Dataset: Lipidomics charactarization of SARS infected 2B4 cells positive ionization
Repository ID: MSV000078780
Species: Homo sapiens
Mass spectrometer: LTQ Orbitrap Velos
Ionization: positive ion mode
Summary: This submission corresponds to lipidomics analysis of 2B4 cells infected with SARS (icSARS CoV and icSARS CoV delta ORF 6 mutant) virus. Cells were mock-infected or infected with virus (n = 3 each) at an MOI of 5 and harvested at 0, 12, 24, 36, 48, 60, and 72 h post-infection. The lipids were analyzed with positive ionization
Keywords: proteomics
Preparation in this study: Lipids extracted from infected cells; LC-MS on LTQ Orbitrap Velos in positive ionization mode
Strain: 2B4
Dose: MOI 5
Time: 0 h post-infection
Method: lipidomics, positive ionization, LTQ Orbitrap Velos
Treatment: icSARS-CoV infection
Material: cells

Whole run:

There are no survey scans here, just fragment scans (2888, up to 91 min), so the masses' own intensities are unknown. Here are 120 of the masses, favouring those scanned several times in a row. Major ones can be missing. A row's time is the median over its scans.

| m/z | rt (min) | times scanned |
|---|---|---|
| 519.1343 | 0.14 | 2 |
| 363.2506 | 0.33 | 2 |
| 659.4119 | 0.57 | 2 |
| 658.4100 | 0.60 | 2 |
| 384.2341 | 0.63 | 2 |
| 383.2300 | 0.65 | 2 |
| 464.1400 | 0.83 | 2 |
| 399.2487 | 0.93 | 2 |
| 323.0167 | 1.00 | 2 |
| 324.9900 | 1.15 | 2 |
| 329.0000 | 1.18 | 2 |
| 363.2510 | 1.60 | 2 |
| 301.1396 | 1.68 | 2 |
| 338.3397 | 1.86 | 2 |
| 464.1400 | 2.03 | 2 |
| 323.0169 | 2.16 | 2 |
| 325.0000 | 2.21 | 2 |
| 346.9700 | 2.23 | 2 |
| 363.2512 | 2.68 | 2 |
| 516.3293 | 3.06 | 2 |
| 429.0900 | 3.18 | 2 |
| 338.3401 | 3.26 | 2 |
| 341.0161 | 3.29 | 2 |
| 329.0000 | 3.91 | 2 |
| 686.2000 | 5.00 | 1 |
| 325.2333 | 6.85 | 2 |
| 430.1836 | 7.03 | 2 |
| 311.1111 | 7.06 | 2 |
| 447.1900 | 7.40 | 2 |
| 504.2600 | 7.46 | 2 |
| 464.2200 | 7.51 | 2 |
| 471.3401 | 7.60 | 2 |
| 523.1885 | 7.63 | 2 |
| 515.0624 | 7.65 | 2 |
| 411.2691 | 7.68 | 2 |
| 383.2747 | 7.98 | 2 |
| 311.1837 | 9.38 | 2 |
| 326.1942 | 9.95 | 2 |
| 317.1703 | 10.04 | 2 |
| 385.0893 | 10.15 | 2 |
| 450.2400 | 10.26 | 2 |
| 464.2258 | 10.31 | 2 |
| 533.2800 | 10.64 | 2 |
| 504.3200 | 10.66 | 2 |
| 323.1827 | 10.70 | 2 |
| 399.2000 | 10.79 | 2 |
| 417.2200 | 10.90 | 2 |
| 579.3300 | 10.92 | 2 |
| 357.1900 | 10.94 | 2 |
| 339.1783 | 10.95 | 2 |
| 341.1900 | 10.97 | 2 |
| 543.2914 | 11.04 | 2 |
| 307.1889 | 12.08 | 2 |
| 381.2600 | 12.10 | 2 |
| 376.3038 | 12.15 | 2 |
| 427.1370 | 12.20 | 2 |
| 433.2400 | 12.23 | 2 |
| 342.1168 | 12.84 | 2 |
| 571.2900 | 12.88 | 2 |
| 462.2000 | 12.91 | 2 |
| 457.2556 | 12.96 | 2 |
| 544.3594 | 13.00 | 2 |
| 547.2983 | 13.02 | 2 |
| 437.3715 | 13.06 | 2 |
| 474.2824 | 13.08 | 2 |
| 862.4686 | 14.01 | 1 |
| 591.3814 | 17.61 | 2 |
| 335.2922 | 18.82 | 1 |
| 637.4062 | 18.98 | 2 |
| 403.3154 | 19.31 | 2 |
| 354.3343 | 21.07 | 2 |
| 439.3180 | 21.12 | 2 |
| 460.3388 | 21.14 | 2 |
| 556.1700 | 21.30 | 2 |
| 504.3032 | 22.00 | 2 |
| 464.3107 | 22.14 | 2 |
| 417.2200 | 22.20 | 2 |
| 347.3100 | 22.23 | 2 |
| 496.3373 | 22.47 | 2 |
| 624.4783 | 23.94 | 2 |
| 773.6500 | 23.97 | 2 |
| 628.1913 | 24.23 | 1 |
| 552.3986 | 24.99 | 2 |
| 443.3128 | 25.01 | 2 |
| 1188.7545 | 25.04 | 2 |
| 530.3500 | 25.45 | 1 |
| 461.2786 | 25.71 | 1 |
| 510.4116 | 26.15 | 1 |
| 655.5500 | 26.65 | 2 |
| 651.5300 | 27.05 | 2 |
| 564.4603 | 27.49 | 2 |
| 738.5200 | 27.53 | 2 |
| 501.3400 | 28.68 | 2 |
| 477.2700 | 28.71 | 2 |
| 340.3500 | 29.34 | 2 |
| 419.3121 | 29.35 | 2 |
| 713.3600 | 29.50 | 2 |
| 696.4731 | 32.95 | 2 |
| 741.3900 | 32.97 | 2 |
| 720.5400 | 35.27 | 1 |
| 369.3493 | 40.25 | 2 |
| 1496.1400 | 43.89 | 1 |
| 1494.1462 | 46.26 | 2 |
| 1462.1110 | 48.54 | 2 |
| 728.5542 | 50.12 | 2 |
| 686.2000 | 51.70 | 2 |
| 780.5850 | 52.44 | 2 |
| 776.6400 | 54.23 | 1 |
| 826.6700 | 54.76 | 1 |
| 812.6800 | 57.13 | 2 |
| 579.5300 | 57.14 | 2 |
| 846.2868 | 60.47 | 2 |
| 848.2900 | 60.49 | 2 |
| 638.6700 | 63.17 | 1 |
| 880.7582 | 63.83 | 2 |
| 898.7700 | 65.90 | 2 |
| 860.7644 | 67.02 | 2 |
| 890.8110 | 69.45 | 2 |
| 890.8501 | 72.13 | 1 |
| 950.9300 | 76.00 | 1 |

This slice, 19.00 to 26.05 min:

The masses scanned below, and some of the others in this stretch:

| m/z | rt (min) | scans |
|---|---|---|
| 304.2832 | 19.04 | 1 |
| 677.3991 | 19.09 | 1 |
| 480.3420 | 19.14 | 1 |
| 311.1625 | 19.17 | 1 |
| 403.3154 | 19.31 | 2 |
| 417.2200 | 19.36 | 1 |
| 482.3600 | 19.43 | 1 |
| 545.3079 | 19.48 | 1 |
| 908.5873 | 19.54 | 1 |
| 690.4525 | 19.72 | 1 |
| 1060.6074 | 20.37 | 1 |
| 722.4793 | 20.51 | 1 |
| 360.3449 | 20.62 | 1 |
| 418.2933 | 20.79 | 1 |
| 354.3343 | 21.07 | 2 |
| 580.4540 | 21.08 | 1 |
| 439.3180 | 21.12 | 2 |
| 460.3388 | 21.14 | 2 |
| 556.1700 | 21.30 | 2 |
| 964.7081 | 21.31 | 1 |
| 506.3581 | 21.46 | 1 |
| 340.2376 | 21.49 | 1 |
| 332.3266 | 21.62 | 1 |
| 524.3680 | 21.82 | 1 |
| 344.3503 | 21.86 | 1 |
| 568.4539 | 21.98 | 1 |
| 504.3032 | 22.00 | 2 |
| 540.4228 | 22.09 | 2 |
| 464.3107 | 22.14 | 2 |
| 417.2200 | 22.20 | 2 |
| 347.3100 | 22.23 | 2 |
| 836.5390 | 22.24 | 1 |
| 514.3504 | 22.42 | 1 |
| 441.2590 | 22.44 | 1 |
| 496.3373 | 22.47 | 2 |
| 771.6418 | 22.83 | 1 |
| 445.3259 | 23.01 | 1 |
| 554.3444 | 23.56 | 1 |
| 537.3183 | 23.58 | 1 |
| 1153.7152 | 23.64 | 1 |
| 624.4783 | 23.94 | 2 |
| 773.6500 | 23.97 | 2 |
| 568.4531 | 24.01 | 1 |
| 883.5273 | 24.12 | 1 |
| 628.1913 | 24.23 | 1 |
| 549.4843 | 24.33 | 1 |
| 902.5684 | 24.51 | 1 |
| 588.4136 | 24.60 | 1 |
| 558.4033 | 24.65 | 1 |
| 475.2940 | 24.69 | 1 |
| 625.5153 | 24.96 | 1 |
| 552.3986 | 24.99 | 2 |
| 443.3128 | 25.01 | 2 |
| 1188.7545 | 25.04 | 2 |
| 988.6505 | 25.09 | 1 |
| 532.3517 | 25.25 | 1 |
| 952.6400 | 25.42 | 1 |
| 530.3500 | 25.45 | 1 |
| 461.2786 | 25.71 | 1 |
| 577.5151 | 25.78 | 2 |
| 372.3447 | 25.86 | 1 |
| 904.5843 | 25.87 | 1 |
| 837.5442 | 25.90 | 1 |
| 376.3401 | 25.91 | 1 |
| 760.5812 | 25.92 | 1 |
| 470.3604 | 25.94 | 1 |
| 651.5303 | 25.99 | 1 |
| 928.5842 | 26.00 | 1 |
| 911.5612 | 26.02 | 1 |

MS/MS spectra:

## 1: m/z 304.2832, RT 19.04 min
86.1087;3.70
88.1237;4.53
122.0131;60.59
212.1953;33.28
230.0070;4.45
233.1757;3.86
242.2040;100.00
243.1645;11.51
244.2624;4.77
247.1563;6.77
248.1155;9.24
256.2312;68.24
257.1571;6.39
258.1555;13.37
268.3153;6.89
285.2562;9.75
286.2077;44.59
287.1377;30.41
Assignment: Ion formula probably C17H38NO3+. A better scan would help confirm this. Much of the strong signal is not assigned to this ion.

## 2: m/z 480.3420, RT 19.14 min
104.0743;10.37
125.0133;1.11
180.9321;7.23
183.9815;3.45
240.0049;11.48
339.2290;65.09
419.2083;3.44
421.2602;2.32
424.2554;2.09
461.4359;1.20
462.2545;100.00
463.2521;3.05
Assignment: The ion is C24H51NO6P+. A better scan would help confirm this.

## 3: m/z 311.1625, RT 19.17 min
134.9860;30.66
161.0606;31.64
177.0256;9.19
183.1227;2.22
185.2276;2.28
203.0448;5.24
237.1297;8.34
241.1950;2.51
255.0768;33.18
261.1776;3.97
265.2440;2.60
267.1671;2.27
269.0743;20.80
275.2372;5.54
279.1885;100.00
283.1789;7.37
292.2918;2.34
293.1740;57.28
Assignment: The ion is C20H23O3+. A better scan would help confirm this. Much of the strong signal is not assigned to this ion.

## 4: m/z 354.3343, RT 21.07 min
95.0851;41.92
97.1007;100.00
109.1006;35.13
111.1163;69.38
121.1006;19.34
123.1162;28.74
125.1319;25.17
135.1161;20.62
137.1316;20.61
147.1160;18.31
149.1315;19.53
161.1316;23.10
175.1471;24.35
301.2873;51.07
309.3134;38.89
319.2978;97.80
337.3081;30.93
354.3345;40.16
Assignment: Assigned ions: 319.2978 C22H39O+, 301.2873 C22H37+, 111.1163 C8H15+, 97.1007 C7H13+. Likely formula C22H43NO2 ([M+H]+, ion C22H44NO2+). Confidence 0.71.

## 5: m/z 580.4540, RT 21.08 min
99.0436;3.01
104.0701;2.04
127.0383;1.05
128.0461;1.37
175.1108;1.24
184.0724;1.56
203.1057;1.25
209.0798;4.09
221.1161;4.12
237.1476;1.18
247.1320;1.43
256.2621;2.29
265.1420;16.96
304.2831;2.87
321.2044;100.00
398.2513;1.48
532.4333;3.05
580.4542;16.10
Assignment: Peaks explained: 321.2044 C19H29O4+, 265.1420 C15H21O4+, 221.1161 C13H17O3+, 209.0798 C11H13O4+. Ion C34H62NO6+; neutral C34H58O6, RDBE 6; structure open.

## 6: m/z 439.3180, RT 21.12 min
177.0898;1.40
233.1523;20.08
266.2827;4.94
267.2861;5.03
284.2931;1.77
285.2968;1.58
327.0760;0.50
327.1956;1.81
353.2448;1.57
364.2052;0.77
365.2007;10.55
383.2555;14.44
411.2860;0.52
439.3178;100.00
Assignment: Assigned product ions: 383.2555 C25H35O3+, 233.1523 C15H21O2+. Likely formula C29H42O3 ([M+H]+, ion C29H43O3+). Confidence 0.97.
Structure candidates for C29H42O3 [M+H]+, most likely first:
- bis(3,5-ditert-butyl-4-hydroxyphenyl)methanone, CC(C)(C)c1cc(C(=O)c2cc(C(C)(C)C)c(O)c(C(C)(C)C)c2)cc(C(C)(C)C)c1O (0.24)
- (2,4-ditert-butylphenyl) 3,5-ditert-butyl-4-hydroxybenzoate, CC(C)(C)c1ccc(OC(=O)c2cc(C(C)(C)C)c(O)c(C(C)(C)C)c2)c(C(C)(C)C)c1 (0.17)
- bis(2,5-ditert-butyl-4-hydroxyphenyl)methanone, CC(C)(C)c1cc(C(=O)c2cc(C(C)(C)C)c(O)cc2C(C)(C)C)c(C(C)(C)C)cc1O (0.05)
- bis(2,6-ditert-butyl-4-hydroxyphenyl)methanone, CC(C)(C)c1cc(O)cc(C(C)(C)C)c1C(=O)c1c(C(C)(C)C)cc(O)cc1C(C)(C)C (0.03)
- bis(2,3-ditert-butyl-4-hydroxyphenyl)methanone, CC(C)(C)c1c(O)ccc(C(=O)c2ccc(O)c(C(C)(C)C)c2C(C)(C)C)c1C(C)(C)C (0.03)
- not listed (0.48)

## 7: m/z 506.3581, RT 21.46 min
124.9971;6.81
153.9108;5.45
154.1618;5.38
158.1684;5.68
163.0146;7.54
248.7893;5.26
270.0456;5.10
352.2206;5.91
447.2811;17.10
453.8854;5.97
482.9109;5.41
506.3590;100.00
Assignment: Ion formula probably C26H53NO6P+.

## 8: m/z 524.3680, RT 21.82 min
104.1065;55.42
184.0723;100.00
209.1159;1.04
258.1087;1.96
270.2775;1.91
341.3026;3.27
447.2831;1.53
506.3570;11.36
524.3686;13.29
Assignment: Fragments: 506.3570 C26H53NO6P+, 184.0723 C5H15NO4P+, 104.1065 C5H14NO+. LPC 18:0, C26H54NO7P, [M+H]+; lysophosphatidylcholine by its class-specific fragments. Branching and the place of the chain on the backbone are not determined.

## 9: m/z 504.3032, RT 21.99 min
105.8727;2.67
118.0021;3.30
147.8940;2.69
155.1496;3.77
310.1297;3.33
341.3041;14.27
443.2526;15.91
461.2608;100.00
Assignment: Fragment formulas: 461.2608 C21H43NaO7P+, 443.2526 C21H41NaO6P+, 341.3041 C21H41O3+. Lipid LPE 18:0 (C23H48NO7P, [M+Na]+); chains and positions are not fixed. Confidence 0.94.

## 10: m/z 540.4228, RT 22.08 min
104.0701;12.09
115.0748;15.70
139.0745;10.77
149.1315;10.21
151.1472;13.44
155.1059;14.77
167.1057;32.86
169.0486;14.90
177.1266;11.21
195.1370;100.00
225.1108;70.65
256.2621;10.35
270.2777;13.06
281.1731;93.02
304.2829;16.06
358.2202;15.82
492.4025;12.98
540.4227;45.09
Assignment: Ion formula probably C31H58NO6+. Confidence 0.88.

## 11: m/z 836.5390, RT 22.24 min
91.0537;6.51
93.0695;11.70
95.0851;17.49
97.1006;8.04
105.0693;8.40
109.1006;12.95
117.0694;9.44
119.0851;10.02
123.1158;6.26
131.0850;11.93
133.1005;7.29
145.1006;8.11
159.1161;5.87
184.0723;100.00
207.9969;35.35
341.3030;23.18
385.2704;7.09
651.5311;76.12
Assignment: Assigned ions: 341.3030 C21H41O3+, 95.0851 C7H11+. [M+H]+ of PS 40:6, C46H78NO10P (rule-based lipid annotation). Only the total of carbons and double bonds is known.

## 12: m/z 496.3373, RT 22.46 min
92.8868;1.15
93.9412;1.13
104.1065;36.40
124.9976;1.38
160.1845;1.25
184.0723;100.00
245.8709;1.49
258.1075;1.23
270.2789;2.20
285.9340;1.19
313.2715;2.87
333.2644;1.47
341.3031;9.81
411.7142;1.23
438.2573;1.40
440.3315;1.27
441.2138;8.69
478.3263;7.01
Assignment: Fragments: 341.3031 C21H41O3+, 184.0723 C5H15NO4P+, 104.1065 C5H14NO+. lysophosphatidylcholine; LPC 16:0; C24H50NO7P; [M+H]+.

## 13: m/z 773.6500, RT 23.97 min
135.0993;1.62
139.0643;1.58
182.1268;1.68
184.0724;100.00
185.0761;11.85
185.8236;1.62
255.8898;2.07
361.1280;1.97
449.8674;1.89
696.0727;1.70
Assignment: SM 39:1;O2, C44H89N2O6P, [M+H]+; sphingomyelin by its class-specific fragments. Only the total of carbons and double bonds is known.

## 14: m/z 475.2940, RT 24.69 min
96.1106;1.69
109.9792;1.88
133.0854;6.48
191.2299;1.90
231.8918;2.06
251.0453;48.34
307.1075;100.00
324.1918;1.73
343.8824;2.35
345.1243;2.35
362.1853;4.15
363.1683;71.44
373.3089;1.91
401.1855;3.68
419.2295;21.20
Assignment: Likely formula C28H43O4P ([M+H]+, ion C28H44O4P+). Confidence 0.99. Likely class: Organic phosphoric acids and derivatives.
Structure candidates for C28H43O4P [M+H]+, most likely first:
- bis(2,4-ditert-butylphenyl) hydrogen phosphate, CC(C)(C)c1ccc(OP(=O)(O)Oc2ccc(C(C)(C)C)cc2C(C)(C)C)c(C(C)(C)C)c1 (0.35)
- not listed (0.65)

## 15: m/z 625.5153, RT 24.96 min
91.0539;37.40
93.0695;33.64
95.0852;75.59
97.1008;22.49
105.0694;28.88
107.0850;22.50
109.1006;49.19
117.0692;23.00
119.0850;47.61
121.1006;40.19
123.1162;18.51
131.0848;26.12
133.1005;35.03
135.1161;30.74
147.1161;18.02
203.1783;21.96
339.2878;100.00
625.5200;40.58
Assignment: Assigned product ions: 339.2878 C21H39O3+, 109.1006 C8H13+, 95.0852 C7H11+. Likely formula C41H70O5 ([M+H-H2O]+, ion C41H69O4+). Confidence 0.98. Likely class: Glycerolipids.

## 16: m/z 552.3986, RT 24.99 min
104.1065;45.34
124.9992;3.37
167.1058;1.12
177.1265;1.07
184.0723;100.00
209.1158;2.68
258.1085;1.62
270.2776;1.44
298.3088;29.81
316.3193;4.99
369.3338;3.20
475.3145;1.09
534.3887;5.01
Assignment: Assigned product ions: 184.0723 C5H15NO4P+, 104.1065 C5H14NO+. Level 3: LPC 20:0 | C28H58NO7P | [M+H]+. Branching and the place of the chain on the backbone are not determined.

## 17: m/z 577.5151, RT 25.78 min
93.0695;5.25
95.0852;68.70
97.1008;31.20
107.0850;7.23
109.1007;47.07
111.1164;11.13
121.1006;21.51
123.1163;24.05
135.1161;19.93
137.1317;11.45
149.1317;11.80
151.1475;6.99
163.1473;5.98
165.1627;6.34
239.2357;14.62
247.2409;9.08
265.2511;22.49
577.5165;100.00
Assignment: Peaks explained: 109.1007 C8H13+, 97.1008 C7H13+, 95.0852 C7H11+. The ion is C37H69O4+. Confidence 1.00. Likely class: Glycerolipids.

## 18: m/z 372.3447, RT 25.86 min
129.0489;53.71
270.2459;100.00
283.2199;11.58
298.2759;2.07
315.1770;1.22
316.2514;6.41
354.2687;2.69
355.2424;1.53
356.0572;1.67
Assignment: Ion formula probably C22H46NO3+. A better scan would help confirm this. Much of the strong signal is not assigned to this ion.

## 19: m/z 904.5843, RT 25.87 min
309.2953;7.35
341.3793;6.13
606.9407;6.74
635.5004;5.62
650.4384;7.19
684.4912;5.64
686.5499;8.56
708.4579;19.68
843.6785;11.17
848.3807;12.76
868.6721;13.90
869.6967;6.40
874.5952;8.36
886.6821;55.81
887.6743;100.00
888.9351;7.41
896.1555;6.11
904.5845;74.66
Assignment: Ion formula probably C47H87NO13P+. A better scan would help confirm this. Much of the strong signal is not assigned to this ion.

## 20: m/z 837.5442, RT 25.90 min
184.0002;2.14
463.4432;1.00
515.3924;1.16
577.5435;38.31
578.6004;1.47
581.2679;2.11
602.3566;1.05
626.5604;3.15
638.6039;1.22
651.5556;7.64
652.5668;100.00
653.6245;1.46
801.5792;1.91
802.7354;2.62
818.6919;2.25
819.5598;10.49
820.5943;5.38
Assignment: Ion formula probably C43H82O13P+. This ion alone may not settle the call.

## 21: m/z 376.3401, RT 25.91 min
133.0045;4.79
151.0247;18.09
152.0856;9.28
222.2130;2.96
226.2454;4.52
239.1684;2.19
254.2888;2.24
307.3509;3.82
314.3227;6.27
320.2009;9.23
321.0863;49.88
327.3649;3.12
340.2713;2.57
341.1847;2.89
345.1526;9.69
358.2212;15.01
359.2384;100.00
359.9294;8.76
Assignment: Ion formula probably C21H46NO4+. A better scan would help confirm this. Much of the strong signal is not assigned to this ion.

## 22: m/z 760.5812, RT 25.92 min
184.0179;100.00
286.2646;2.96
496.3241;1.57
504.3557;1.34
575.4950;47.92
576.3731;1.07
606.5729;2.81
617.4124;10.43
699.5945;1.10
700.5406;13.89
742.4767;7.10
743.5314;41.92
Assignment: The ion is C42H83NO8P+. A better scan would help confirm this. Much of the strong signal is not assigned to this ion.

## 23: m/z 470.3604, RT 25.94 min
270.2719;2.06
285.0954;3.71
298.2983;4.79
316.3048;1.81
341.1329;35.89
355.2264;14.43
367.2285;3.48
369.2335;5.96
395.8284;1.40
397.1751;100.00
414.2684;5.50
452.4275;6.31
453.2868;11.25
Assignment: The ion is C30H48NO3+. A better scan would help confirm this. Much of the strong signal is not assigned to this ion.

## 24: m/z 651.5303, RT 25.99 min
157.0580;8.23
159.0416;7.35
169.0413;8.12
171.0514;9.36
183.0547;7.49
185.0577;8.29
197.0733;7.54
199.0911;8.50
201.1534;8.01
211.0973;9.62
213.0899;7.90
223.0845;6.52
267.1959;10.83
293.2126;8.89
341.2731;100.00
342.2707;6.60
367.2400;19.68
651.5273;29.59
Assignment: Ion formula probably C43H71O4+. A better scan would help confirm this. Much of the strong signal is not assigned to this ion.

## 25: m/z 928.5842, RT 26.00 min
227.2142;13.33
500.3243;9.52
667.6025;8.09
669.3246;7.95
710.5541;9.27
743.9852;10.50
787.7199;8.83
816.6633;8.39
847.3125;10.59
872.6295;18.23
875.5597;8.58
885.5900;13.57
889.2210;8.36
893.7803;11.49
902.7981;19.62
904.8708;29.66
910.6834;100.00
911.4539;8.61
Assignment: Ion formula probably C49H87NO13P+. A better scan would help confirm this. Much of the strong signal is not assigned to this ion.

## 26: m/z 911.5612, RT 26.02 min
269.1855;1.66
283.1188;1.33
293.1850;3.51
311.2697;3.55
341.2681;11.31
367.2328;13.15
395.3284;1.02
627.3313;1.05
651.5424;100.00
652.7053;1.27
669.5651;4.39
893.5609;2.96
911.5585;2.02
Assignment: Tentatively the lipid PI 40:6 (C49H83O13P, [M+H]+). A better scan would help confirm this. Confidence 0.62.

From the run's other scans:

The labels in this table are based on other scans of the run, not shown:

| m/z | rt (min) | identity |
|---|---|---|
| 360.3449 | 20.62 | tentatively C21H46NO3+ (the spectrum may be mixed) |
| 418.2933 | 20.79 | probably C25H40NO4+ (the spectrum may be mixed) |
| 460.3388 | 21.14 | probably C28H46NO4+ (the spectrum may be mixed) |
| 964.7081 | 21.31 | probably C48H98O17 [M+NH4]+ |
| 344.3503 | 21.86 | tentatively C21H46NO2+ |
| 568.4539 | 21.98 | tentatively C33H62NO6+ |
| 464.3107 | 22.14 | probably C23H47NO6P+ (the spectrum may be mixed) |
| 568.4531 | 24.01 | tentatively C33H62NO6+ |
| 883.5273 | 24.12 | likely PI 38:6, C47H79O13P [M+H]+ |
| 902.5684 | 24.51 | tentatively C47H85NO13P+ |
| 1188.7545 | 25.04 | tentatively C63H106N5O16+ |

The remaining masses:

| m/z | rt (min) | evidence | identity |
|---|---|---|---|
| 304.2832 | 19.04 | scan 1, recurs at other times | tentatively C17H38NO3+ (the spectrum may be mixed) (perhaps background, or a peak's tail) |
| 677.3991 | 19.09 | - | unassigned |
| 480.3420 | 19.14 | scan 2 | probably C24H51NO6P+ |
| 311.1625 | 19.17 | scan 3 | probably C20H23O3+ (the spectrum may be mixed) |
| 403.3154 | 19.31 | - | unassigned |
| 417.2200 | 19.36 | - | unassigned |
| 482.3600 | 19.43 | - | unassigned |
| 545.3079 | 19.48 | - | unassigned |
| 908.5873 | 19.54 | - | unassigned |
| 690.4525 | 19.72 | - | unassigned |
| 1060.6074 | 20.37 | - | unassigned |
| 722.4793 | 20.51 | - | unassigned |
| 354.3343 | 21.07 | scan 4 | probably C22H43NO2 [M+H]+ |
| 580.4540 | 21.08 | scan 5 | C34H62NO6+ |
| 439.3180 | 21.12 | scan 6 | probably C29H42O3 [M+H]+ |
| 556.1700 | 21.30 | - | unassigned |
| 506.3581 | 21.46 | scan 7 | tentatively C26H53NO6P+ |
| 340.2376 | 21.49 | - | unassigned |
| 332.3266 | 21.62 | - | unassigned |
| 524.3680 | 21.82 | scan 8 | LPC 18:0, C26H54NO7P [M+H]+ |
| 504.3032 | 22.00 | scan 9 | LPE 18:0, C23H48NO7P [M+Na]+ |
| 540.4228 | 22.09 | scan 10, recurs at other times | tentatively C31H58NO6+ (perhaps background, or a peak's tail) |
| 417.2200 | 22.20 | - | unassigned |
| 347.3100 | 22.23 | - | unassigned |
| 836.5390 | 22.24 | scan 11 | PS 40:6, C46H78NO10P [M+H]+ |
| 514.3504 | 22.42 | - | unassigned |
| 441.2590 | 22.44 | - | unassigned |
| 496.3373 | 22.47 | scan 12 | LPC 16:0, C24H50NO7P [M+H]+ |
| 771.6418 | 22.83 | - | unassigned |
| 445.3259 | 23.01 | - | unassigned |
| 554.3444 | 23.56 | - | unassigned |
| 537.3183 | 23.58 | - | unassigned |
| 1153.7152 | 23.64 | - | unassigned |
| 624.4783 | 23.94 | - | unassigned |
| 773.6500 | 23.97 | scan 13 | SM 39:1;O2, C44H89N2O6P [M+H]+ |
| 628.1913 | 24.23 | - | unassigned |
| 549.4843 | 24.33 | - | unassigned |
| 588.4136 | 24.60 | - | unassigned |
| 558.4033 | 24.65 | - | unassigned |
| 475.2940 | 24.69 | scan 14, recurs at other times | probably C28H43O4P [M+H]+ (perhaps background, or a peak's tail) |
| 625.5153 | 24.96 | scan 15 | probably C41H70O5 [M+H-H2O]+ |
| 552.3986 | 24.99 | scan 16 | LPC 20:0, C28H58NO7P [M+H]+ |
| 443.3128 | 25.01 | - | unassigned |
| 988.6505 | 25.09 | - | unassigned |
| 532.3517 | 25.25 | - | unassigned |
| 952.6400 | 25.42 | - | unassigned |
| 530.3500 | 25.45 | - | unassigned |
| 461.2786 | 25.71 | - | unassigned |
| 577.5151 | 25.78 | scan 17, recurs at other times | C37H69O4+ (perhaps background, or a peak's tail) |
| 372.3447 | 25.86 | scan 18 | tentatively C22H46NO3+ (the spectrum may be mixed) |
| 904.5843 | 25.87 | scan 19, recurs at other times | tentatively C47H87NO13P+ (the spectrum may be mixed) (perhaps background, or a peak's tail) |
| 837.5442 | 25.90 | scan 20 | tentatively C43H82O13P+ |
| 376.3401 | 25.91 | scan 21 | tentatively C21H46NO4+ (the spectrum may be mixed) |
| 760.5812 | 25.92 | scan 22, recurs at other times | probably C42H83NO8P+ (the spectrum may be mixed) (perhaps background, or a peak's tail) |
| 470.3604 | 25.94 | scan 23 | probably C30H48NO3+ (the spectrum may be mixed) |
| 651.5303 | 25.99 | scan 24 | tentatively C43H71O4+ (the spectrum may be mixed) |
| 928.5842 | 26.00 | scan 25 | tentatively C49H87NO13P+ (the spectrum may be mixed) |
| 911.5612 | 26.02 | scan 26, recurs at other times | tentatively PI 40:6, C49H83O13P [M+H]+ (perhaps background, or a peak's tail) |